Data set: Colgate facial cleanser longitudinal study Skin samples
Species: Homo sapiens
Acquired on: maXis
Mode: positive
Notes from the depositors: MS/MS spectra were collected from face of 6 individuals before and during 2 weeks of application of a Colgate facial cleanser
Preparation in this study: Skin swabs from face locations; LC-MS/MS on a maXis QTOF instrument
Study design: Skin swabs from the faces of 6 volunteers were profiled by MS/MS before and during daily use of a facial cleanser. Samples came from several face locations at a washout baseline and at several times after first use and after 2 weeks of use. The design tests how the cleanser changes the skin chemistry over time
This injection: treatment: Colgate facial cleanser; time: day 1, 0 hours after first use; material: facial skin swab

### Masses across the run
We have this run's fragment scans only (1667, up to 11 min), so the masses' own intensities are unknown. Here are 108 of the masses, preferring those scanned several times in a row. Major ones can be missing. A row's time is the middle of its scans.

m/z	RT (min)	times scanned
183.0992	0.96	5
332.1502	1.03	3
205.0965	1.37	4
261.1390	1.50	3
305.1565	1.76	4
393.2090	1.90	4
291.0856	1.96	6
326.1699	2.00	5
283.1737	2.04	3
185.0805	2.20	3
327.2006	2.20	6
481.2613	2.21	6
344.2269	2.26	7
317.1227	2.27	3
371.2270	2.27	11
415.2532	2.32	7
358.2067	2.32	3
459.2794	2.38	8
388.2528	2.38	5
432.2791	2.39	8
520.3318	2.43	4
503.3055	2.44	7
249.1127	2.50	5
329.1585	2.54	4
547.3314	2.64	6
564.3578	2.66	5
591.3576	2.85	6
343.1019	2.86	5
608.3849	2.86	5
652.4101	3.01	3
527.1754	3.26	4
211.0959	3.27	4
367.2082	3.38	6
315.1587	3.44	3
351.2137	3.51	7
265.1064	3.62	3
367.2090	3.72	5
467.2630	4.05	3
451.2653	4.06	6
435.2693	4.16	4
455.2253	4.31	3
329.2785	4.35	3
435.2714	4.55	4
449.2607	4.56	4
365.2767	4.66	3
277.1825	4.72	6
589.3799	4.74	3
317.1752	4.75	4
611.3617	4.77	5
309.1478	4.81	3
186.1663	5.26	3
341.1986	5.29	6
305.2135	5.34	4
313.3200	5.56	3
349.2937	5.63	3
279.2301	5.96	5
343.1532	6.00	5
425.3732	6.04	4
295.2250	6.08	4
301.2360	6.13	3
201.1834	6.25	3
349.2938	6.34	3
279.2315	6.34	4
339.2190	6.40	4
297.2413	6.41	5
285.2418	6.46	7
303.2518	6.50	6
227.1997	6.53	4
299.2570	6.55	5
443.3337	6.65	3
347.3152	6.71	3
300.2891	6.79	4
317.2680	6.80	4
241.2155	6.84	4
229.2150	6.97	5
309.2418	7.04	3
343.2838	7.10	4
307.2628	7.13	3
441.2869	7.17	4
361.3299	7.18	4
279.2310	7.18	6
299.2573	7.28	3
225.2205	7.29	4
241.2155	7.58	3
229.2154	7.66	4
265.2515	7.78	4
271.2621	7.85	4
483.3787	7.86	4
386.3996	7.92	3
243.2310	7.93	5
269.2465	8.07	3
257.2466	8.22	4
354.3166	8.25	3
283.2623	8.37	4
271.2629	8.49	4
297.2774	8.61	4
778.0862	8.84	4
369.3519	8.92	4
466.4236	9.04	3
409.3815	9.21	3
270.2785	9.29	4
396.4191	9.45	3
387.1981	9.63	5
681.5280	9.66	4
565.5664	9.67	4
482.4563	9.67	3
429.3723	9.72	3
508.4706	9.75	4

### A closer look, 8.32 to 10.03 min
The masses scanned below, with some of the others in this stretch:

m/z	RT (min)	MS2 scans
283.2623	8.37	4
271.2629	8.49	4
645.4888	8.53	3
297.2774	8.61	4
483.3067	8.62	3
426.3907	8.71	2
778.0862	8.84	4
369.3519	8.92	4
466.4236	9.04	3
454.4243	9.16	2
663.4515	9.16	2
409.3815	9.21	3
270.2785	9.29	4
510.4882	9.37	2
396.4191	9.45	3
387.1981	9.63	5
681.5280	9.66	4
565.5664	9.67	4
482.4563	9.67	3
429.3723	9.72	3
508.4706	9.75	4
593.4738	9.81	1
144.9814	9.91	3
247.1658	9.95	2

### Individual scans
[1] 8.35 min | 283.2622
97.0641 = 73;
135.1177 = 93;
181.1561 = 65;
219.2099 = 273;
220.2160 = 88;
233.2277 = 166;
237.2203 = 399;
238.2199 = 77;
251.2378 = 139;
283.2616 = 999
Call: The ion is C18H35O2+. (p = 1.00). Likely class: Fatty Acyls.
Fragment ions:
- 97.0641 C6H9O+
- 135.1177 C10H15+
- 219.2099 C16H27+
- 233.2277 C17H29+
- 237.2203 C16H29O+
- 251.2378 C17H31O+
- 283.2616 precursor

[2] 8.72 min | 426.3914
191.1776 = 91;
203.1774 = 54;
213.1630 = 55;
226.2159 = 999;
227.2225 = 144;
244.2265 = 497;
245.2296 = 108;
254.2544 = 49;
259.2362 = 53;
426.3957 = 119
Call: Ion C26H52NO3+, likely [M+H]+ of C26H51NO3; structure open. (p = 0.92). Likely class: Fatty Acyls.
Chance of each structure for C26H51NO3 [M+H]+:
- 2-(dodecanoylamino)ethyl dodecanoate, CCCCCCCCCCCC(=O)NCCOC(=O)CCCCCCCCCCC 14%
- CCCCCCCCCCCC(=O)N(CCO)C(=O)CCCCCCCCCCC (in silico) 8%
- something else 78%
Fragment ions:
- 191.1776 C14H23+
- 213.1630 C16H21+
- 226.2159 C14H28NO+
- 244.2265 C14H30NO2+
- 426.3957 precursor

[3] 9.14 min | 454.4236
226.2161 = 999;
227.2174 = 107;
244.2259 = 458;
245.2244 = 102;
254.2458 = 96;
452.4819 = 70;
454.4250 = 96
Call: Ion C28H56NO3+, likely [M+H]+ of C28H55NO3; structure open. (p = 0.98). Likely class: Fatty Acyls.
Chance of each structure for C28H55NO3 [M+H]+:
- CCCCCCCCCCCCCC(=O)OCCNC(=O)CCCCCCCCCCC (in silico) 16%
- N-dodecanoyl-N-(2-hydroxyethyl)tetradecanamide, CCCCCCCCCCCCCC(=O)N(CCO)C(=O)CCCCCCCCCCC 4%
- something else 80%
Fragment ions:
- 226.2161 C14H28NO+
- 244.2259 C14H30NO2+
- 245.2244 C18H29+
- 254.2458 C16H32NO+
- 454.4250 precursor

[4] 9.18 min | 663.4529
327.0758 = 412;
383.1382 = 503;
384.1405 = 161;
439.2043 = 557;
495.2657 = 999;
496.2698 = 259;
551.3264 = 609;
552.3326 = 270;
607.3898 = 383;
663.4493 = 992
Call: Tris(2,4-di-tert-butylphenyl)phosphate, C42H63O4P, [M+H]+, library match (level 2). SMILES CC(C)(C)c1ccc(OP(=O)(Oc2ccc(C(C)(C)C)cc2C(C)(C)C)Oc2ccc(C(C)(C)C)cc2C(C)(C)C)c(C(C)(C)C)c1. Compound class: Organic acids and derivatives / Organic phosphoric acids and derivatives.
Fragment ions:
- 327.0758 C18H16O4P+
- 383.1382 C22H24O4P+
- 439.2043 C26H32O4P+
- 495.2657 C30H40O4P+
- 551.3264 C34H48O4P+
- 607.3898 C38H56O4P+
- 663.4493 precursor

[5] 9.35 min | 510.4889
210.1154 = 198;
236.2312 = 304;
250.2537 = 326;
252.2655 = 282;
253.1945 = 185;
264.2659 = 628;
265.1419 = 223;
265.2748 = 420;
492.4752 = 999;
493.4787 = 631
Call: ceramide; Cer 32:1;O2; C32H63NO3; [M+H]+. Sum composition; the individual chains are not resolved.
Fragment ions:
- 250.2537 C17H32N+
- 492.4752 C32H62NO2+

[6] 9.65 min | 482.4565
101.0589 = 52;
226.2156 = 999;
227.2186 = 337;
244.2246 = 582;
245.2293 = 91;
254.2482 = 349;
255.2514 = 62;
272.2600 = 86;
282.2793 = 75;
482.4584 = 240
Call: Ion C30H60NO3+, likely [M+H]+ of C30H59NO3; structure open. (p = 0.98). Likely class: Fatty Acyls.
Chance of each structure for C30H59NO3 [M+H]+:
- CCCCCCCCCCCCCCCC(=O)OCCNC(=O)CCCCCCCCCCC (in silico) 16%
- something else 84%
Fragment ions:
- 101.0589 C5H9O2+
- 226.2156 C14H28NO+
- 254.2482 C16H32NO+
- 272.2600 C16H34NO2+
- 282.2793 C18H36NO+
- 482.4584 precursor

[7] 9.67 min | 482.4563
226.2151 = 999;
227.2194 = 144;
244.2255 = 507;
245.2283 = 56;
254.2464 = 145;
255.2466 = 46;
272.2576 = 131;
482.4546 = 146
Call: Ion C30H60NO3+, likely [M+H]+ of C30H59NO3; structure open. (p = 0.99). Likely class: Fatty Acyls.
Chance of each structure for C30H59NO3 [M+H]+:
- CCCCCCCCCCCCCCCC(=O)OCCNC(=O)CCCCCCCCCCC (in silico) 16%
- something else 84%
Fragment ions:
- 226.2151 C14H28NO+
- 244.2255 C14H30NO2+
- 254.2464 C16H32NO+
- 272.2576 C16H34NO2+
- 482.4546 precursor

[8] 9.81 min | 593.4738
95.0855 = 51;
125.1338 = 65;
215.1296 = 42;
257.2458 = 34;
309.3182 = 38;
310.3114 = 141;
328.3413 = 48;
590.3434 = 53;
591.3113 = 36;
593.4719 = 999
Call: By mass alone: 95.0855 C7H11+. No formula scored well. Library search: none.

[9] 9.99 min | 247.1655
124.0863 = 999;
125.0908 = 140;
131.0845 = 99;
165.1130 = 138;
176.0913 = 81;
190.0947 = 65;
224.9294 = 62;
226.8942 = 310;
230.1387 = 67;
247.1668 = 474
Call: The ion is C12H19N6+. (p = 0.92).
Fragment ions:
- 124.0863 C6H10N3+
- 165.1130 C8H13N4+
- 230.1387 C12H16N5+
- 247.1668 precursor

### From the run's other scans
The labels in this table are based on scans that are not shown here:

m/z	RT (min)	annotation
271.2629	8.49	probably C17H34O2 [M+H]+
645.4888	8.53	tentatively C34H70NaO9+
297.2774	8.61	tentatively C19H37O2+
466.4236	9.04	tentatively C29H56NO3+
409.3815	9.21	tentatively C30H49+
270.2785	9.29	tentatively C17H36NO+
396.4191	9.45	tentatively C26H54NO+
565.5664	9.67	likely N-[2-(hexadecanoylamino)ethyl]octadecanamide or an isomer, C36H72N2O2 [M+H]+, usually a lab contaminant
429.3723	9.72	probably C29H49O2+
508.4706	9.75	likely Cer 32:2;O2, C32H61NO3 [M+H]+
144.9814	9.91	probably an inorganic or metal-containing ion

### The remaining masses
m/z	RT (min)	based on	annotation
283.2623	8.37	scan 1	C18H35O2+
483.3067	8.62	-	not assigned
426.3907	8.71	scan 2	probably C26H51NO3 [M+H]+
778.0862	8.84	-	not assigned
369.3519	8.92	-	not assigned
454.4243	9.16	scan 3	probably C28H55NO3 [M+H]+
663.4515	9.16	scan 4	putatively Tris(2,4-di-tert-butylphenyl)phosphate, C42H63O4P [M+H]+, usually a lab contaminant
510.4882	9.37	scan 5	Cer 32:1;O2, C32H63NO3 [M+H]+
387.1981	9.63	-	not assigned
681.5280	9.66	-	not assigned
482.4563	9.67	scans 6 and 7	probably C30H59NO3 [M+H]+
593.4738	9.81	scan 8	not assigned
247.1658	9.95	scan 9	C12H19N6+